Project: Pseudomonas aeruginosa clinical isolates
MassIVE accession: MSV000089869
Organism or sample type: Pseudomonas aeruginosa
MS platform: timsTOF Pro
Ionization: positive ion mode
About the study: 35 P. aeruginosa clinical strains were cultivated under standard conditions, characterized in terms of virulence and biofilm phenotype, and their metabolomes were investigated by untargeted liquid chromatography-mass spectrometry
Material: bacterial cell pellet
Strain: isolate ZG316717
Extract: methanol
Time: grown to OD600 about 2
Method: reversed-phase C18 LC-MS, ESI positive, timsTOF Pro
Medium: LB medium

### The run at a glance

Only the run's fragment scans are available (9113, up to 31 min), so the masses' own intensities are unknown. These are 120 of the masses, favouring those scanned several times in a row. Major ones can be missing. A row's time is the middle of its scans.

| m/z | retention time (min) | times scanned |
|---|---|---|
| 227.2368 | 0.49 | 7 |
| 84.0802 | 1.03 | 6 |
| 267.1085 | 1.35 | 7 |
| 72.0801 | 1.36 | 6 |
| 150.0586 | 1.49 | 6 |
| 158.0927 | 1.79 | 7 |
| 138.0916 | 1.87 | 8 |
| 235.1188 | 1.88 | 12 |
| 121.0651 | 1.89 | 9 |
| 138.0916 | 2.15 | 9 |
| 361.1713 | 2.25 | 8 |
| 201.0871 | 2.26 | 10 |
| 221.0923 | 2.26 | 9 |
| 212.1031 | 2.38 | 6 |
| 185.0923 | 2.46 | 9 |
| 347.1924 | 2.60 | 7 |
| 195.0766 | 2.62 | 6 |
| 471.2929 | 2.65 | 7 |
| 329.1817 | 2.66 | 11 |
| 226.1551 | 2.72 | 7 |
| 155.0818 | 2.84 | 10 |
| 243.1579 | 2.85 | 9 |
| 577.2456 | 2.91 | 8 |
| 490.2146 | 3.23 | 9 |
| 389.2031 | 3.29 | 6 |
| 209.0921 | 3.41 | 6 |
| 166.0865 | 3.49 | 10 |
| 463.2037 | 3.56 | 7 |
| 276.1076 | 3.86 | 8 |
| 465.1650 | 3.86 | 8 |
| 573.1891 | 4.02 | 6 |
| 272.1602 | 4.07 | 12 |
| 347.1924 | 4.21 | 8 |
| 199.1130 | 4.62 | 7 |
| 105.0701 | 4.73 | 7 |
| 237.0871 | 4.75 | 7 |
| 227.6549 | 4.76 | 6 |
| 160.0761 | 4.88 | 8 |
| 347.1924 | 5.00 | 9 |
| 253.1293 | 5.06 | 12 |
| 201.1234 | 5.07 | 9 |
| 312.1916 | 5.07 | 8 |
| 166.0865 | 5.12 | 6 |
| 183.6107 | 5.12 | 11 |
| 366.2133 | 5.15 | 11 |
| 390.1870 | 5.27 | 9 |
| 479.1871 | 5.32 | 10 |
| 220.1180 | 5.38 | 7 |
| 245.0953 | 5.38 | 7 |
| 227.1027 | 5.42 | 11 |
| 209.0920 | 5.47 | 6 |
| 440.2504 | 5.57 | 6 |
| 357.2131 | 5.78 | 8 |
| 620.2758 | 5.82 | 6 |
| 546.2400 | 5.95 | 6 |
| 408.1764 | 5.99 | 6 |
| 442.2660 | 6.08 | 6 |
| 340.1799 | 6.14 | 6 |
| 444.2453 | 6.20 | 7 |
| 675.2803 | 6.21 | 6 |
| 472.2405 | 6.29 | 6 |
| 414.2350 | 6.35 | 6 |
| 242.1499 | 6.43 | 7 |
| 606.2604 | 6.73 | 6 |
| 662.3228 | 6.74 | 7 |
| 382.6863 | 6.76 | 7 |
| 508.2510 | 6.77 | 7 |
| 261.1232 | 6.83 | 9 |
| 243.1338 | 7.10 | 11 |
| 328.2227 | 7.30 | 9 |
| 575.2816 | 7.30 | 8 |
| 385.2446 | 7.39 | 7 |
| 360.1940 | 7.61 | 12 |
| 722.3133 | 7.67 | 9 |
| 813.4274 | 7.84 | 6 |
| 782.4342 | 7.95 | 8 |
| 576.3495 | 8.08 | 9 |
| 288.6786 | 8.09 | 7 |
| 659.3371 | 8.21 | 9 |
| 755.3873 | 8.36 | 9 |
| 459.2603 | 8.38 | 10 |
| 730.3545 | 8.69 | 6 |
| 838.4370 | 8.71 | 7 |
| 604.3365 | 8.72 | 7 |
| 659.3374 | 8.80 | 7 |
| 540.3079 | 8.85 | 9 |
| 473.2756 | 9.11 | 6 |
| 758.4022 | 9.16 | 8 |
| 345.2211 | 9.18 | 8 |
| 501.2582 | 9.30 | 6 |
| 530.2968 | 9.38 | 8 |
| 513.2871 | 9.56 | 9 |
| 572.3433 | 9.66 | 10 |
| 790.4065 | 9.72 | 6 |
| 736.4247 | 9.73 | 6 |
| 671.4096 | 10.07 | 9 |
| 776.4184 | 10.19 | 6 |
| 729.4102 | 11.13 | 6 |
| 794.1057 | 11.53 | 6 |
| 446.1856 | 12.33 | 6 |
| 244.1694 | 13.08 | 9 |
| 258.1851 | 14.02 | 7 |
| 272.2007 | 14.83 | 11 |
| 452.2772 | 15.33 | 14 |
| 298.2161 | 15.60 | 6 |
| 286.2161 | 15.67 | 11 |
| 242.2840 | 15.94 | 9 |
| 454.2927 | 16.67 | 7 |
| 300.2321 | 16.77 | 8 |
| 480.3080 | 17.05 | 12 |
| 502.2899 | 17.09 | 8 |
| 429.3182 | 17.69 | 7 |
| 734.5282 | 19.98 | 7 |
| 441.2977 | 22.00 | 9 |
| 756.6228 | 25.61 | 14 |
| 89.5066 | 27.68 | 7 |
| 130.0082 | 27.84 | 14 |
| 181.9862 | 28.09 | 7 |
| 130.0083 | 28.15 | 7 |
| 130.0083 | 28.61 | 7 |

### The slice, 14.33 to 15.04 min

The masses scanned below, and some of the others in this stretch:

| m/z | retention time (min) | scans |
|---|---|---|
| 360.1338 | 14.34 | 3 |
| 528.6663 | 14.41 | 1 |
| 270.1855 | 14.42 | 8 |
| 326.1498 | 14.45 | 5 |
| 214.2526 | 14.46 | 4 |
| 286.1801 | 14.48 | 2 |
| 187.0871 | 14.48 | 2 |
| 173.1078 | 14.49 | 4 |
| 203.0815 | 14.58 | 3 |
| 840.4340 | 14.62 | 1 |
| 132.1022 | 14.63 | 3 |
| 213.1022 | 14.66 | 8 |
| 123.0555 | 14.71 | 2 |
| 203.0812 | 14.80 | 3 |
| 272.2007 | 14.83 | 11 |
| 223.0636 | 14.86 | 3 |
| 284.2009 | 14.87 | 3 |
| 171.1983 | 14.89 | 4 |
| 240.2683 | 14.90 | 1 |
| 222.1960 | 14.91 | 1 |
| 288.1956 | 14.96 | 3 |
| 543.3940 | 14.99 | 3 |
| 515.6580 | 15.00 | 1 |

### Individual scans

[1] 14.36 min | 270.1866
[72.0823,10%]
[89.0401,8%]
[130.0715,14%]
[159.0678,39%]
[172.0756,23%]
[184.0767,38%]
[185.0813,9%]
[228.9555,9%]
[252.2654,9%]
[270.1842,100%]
No annotation.

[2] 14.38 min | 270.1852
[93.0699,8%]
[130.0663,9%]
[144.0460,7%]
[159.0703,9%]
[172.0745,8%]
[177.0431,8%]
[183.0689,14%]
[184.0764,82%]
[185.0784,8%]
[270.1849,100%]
By mass alone: 93.0699 C7H9+. Tentative formulas, best first: C18H24NO+ 0.51. The first would be C18H23NO as [M+H]+.

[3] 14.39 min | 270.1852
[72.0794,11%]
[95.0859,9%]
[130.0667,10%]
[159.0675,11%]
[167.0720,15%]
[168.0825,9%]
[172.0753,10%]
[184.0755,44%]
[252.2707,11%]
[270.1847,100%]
By mass alone: 95.0859 C7H11+.

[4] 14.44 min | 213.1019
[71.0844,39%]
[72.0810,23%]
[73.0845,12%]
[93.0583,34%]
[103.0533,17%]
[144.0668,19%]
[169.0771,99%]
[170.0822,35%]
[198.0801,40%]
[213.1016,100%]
Ion C13H13N2O+, likely [M+H]+ of C13H12N2O; structure open.

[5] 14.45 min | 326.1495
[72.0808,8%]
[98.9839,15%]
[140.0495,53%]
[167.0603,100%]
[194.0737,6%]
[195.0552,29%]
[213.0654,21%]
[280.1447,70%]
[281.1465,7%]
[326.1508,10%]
Ion C18H20N3O3+, likely [M+H]+ of C18H19N3O3; structure open. Estimated probability 0.97.
Structure candidates for C18H19N3O3 [M+H]+, most likely first: CC(C)CC(NC(=O)c1cc2c(cn1)[nH]c1ccccc12)C(=O)O: 0.05; CCC(C)C(NC(=O)c1cc2c(cn1)[nH]c1ccccc12)C(=O)O: 0.05; not listed: 0.90

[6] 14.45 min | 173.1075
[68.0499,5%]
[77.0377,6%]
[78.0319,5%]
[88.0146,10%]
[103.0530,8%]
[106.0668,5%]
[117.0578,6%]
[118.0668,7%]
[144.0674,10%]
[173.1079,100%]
Ion formula probably C11H13N2+.

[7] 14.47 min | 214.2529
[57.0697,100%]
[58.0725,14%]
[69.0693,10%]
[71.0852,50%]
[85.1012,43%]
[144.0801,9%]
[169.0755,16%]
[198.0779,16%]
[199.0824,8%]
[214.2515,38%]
The ion is C14H32N+. Estimated probability 1.00. Likely class: Organonitrogen compounds.

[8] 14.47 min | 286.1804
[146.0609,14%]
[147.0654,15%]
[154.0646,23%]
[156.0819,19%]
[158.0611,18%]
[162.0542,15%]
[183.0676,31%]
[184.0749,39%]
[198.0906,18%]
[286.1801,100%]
Tentative formulas, best first: C18H24NO2+ 0.76. The first would be C18H23NO2 as [M+H]+.

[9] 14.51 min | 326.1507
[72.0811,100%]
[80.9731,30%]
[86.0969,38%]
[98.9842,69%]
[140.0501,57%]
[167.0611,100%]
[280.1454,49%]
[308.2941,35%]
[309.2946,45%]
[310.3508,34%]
Neutral losses: CH2O2 to 280.1454. Ion C18H20N3O3+, likely [M+H]+ of C18H19N3O3; structure open. A better scan would help confirm this. Estimated probability 0.80.

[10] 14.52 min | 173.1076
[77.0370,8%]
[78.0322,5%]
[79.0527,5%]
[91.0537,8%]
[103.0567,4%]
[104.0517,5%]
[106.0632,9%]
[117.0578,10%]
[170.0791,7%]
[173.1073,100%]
The ion is C11H13N2+. A better scan would help confirm this.

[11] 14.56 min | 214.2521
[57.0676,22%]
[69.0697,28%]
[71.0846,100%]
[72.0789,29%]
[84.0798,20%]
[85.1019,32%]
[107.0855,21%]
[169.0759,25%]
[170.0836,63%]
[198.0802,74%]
Ion formula probably C14H32N+.

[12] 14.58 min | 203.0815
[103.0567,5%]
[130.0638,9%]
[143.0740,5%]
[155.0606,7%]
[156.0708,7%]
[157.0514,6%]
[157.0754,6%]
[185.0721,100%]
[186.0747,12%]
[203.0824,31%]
Neutral losses: H2O to 185.0721. Likely Vasicinone, O=c1c2ccccc2nc2n1CCC2O (C11H10N2O2, [M+H]+). Estimated probability 0.83. Likely class: Diazanaphthalenes. A better scan would help confirm this.
Structure candidates for C11H10N2O2 [M+H]+, most likely first: Vasicinone, O=c1c2ccccc2nc2n1CCC2O: 0.83; not listed: 0.17

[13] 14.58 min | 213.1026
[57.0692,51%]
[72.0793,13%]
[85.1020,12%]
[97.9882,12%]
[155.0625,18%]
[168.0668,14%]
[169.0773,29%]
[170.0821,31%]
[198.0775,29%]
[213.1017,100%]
The ion is C13H13N2O+.

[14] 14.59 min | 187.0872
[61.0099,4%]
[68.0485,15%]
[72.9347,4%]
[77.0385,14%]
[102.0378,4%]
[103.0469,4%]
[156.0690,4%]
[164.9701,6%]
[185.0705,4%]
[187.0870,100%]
Ion formula probably C11H11N2O+. A better scan would help confirm this.

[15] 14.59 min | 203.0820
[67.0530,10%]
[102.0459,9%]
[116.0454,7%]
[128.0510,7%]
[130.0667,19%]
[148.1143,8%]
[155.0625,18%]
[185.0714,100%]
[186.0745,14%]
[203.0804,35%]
Neutral losses: H2O to 185.0714. Likely Vasicinone, O=c1c2ccccc2nc2n1CCC2O (C11H10N2O2, [M+H]+). Estimated probability 0.83. Likely class: Diazanaphthalenes. A better scan would help confirm this.
Structure candidates for C11H10N2O2 [M+H]+, most likely first: Vasicinone, O=c1c2ccccc2nc2n1CCC2O: 0.83; not listed: 0.17

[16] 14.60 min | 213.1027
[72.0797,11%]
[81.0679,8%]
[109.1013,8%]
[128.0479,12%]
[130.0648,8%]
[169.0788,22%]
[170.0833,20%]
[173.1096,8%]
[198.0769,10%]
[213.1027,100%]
The ion is C13H13N2O+.

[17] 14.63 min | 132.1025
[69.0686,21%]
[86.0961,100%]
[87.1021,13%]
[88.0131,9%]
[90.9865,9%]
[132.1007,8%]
Neutral losses: CH2O2 to 86.0961. Tentatively Leucine, CC(C)CC(N)C(=O)O or a related isomer (C6H13NO2, [M+H]+). Estimated probability 0.53. Likely class: Carboxylic acids and derivatives. A better scan would help confirm this.

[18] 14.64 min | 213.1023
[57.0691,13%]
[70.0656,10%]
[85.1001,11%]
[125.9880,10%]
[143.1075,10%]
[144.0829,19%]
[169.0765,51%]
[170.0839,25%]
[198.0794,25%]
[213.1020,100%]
Tentatively Harmine, COc1ccc2c(c1)[nH]c1c(C)nccc12 or a related isomer (C13H12N2O, [M+H]+). A better scan would help confirm this. Estimated probability 0.55.
Structure candidates for C13H12N2O [M+H]+, most likely first: Harmine, COc1ccc2c(c1)[nH]c1c(C)nccc12: 0.26; 6-Methoxyharman, COc1ccc2[nH]c3c(C)nccc3c2c1: 0.17; not listed: 0.57

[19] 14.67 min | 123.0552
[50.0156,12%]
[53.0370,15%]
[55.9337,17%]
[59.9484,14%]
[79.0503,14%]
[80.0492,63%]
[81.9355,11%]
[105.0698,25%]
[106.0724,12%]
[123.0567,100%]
Neutral losses: HNCO to 80.0492. Tentatively Nicotinamide, NC(=O)c1cccnc1 (C6H6N2O, [M+H]+).

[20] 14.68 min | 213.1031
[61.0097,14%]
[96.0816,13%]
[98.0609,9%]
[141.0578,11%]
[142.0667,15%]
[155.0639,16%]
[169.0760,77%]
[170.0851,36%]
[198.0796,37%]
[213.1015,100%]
Ion C13H13N2O+, likely [M+H]+ of C13H12N2O; structure open. A better scan would help confirm this. Estimated probability 0.85.
Structure candidates for C13H12N2O [M+H]+, most likely first: Harmine, COc1ccc2c(c1)[nH]c1c(C)nccc12: 0.35; 6-Methoxyharman, COc1ccc2[nH]c3c(C)nccc3c2c1: 0.07; not listed: 0.58

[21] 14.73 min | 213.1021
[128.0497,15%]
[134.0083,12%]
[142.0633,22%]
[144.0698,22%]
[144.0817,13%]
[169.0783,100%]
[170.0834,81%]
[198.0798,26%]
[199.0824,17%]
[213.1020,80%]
The ion is C13H13N2O+. A better scan would help confirm this.

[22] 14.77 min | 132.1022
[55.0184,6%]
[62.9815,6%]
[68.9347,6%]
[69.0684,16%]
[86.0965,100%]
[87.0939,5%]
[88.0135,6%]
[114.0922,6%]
Neutral losses: CH2O2 to 86.0965. Tentatively Isoleucine, CCC(C)C(N)C(=O)O or a related isomer (C6H13NO2, [M+H]+). Estimated probability 0.52. Likely class: Carboxylic acids and derivatives.
Structure candidates for C6H13NO2 [M+H]+, most likely first: Isoleucine, CCC(C)C(N)C(=O)O: 0.26; Leucine, CC(C)CC(N)C(=O)O: 0.09; Norleucine, CCCCC(N)C(=O)O: 0.03; not listed: 0.62

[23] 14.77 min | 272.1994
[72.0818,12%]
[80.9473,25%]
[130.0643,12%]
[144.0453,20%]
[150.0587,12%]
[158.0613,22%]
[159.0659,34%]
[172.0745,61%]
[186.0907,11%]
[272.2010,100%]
The ion is C18H26NO+. A better scan would help confirm this.

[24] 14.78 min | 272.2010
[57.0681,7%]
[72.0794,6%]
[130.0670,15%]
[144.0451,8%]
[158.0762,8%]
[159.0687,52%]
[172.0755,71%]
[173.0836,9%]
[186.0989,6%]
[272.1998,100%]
Ion C18H26NO+, likely [M+H]+ of C18H25NO; structure open. A better scan would help confirm this. Estimated probability 0.83.
Structure candidates for C18H25NO [M+H]+, most likely first: 2-Nonylquinolin-4(1h)-One, CCCCCCCCCc1cc(=O)c2ccccc2[nH]1: 0.18; not listed: 0.82

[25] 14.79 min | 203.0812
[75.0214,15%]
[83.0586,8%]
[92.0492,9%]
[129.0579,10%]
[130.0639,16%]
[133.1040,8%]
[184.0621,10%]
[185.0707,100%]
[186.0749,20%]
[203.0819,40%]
Neutral losses: H2O to 185.0707. Tentatively Vasicinone, O=c1c2ccccc2nc2n1CCC2O (C11H10N2O2, [M+H]+). Estimated probability 0.58. Likely class: Diazanaphthalenes.
Structure candidates for C11H10N2O2 [M+H]+, most likely first: Vasicinone, O=c1c2ccccc2nc2n1CCC2O: 0.58; not listed: 0.42

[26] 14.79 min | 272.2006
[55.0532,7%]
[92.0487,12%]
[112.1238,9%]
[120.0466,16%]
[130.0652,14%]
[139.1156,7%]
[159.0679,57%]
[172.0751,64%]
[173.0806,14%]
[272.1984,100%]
By mass alone: 130.0652 C9H8N+, 92.0487 C6H6N+. Tentative formulas, best first: C18H26NO+ 0.92. The first would be C18H25NO as [M+H]+.

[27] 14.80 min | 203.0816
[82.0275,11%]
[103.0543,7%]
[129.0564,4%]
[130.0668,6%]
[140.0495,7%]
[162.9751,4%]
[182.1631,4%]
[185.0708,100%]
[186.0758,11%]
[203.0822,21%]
Neutral losses: H2O to 185.0708. Tentatively Vasicinone, O=c1c2ccccc2nc2n1CCC2O (C11H10N2O2, [M+H]+). A better scan would help confirm this. Estimated probability 0.54.
Structure candidates for C11H10N2O2 [M+H]+, most likely first: Vasicinone, O=c1c2ccccc2nc2n1CCC2O: 0.54; not listed: 0.46

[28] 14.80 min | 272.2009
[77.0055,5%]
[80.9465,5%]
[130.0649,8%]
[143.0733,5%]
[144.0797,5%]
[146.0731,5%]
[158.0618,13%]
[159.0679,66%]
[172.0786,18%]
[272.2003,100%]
Tentatively 2-Nonylquinolin-4(1h)-One, CCCCCCCCCc1cc(=O)c2ccccc2[nH]1 or a related isomer (C18H25NO, [M+H]+). A better scan would help confirm this. Estimated probability 0.54.
Structure candidates for C18H25NO [M+H]+, most likely first: 2-Nonylquinolin-4(1h)-One, CCCCCCCCCc1cc(=O)c2ccccc2[nH]1: 0.37; not listed: 0.63

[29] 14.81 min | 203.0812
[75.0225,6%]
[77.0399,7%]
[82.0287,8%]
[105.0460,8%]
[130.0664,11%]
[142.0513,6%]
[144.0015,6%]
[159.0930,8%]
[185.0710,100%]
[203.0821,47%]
Neutral losses: H2O to 185.0710. Tentatively Vasicinone, O=c1c2ccccc2nc2n1CCC2O (C11H10N2O2, [M+H]+). Estimated probability 0.58.
Structure candidates for C11H10N2O2 [M+H]+, most likely first: Vasicinone, O=c1c2ccccc2nc2n1CCC2O: 0.58; not listed: 0.42

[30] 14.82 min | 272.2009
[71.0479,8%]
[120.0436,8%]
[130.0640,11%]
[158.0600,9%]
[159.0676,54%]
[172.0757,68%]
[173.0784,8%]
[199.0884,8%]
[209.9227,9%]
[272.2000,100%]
Likely 2-Nonylquinolin-4(1h)-One, CCCCCCCCCc1cc(=O)c2ccccc2[nH]1 or a close isomer (C18H25NO, [M+H]+). A better scan would help confirm this. Estimated probability 0.71.
Structure candidates for C18H25NO [M+H]+, most likely first: 2-Nonylquinolin-4(1h)-One, CCCCCCCCCc1cc(=O)c2ccccc2[nH]1: 0.47; not listed: 0.53

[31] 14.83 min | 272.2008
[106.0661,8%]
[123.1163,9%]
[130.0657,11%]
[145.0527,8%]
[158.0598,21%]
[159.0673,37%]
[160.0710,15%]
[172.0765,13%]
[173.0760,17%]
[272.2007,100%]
Ion C18H26NO+, likely [M+H]+ of C18H25NO; structure open. Estimated probability 0.79. Likely class: Quinolines and derivatives.

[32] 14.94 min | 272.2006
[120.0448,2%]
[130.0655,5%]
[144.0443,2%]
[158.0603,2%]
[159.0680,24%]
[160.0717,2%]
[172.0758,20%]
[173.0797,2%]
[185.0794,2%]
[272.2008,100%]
Likely 2-Nonylquinolin-4(1h)-One, CCCCCCCCCc1cc(=O)c2ccccc2[nH]1 (C18H25NO, [M+H]+). Estimated probability 0.75. Likely class: Quinolines and derivatives.
Structure candidates for C18H25NO [M+H]+, most likely first: 2-Nonylquinolin-4(1h)-One, CCCCCCCCCc1cc(=O)c2ccccc2[nH]1: 0.75; not listed: 0.25

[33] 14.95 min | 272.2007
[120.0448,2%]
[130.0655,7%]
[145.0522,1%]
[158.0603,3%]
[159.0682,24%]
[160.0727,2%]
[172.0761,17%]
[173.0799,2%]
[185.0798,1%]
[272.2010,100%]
Likely 2-Nonylquinolin-4(1h)-One, CCCCCCCCCc1cc(=O)c2ccccc2[nH]1 (C18H25NO, [M+H]+). Estimated probability 0.75. Likely class: Quinolines and derivatives.
Structure candidates for C18H25NO [M+H]+, most likely first: 2-Nonylquinolin-4(1h)-One, CCCCCCCCCc1cc(=O)c2ccccc2[nH]1: 0.75; not listed: 0.25

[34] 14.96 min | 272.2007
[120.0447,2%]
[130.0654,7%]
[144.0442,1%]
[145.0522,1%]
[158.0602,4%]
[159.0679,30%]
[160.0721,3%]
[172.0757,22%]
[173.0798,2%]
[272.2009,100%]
Likely 2-Nonylquinolin-4(1h)-One, CCCCCCCCCc1cc(=O)c2ccccc2[nH]1 (C18H25NO, [M+H]+). Estimated probability 0.75. Likely class: Quinolines and derivatives.
Structure candidates for C18H25NO [M+H]+, most likely first: 2-Nonylquinolin-4(1h)-One, CCCCCCCCCc1cc(=O)c2ccccc2[nH]1: 0.75; not listed: 0.25

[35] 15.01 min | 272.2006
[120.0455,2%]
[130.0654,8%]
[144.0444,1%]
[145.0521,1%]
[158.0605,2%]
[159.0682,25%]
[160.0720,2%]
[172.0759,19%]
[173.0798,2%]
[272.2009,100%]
Likely 2-Nonylquinolin-4(1h)-One, CCCCCCCCCc1cc(=O)c2ccccc2[nH]1 (C18H25NO, [M+H]+). Estimated probability 0.75. Likely class: Quinolines and derivatives.
Structure candidates for C18H25NO [M+H]+, most likely first: 2-Nonylquinolin-4(1h)-One, CCCCCCCCCc1cc(=O)c2ccccc2[nH]1: 0.75; not listed: 0.25

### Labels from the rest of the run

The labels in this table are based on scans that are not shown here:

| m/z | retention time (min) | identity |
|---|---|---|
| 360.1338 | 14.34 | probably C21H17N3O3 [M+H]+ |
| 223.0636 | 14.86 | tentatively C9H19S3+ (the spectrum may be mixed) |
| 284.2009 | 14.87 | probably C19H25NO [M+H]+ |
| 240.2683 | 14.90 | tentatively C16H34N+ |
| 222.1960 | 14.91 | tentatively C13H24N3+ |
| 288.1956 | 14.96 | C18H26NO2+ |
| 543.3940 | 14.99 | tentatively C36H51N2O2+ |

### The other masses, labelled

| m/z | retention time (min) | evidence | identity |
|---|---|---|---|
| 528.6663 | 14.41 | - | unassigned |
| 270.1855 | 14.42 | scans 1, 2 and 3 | unassigned |
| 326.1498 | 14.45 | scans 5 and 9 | probably C18H19N3O3 [M+H]+ |
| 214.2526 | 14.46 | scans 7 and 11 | C14H32N+ |
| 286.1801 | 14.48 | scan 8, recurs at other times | unassigned (perhaps background, or a peak's tail) |
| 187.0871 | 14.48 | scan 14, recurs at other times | tentatively C11H11N2O+ (perhaps background, or a peak's tail) |
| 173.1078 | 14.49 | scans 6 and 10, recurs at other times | tentatively C11H13N2+ (perhaps background, or a peak's tail) |
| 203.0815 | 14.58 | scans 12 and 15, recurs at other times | likely Vasicinone, C11H10N2O2 [M+H]+ (perhaps background, or a peak's tail) |
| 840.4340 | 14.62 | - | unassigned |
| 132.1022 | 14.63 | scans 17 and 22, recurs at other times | tentatively Leucine or an isomer, C6H13NO2 [M+H]+ (perhaps background, or a peak's tail) |
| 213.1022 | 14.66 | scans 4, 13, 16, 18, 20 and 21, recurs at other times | tentatively Harmine or an isomer, C13H12N2O [M+H]+ (perhaps background, or a peak's tail) |
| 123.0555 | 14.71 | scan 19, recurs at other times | tentatively Nicotinamide, C6H6N2O [M+H]+ (perhaps background, or a peak's tail) |
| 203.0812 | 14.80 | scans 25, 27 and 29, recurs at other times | tentatively Vasicinone, C11H10N2O2 [M+H]+ (perhaps background, or a peak's tail) |
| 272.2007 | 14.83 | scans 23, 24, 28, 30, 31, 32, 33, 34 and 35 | likely 2-Nonylquinolin-4(1h)-One or an isomer, C18H25NO [M+H]+ |
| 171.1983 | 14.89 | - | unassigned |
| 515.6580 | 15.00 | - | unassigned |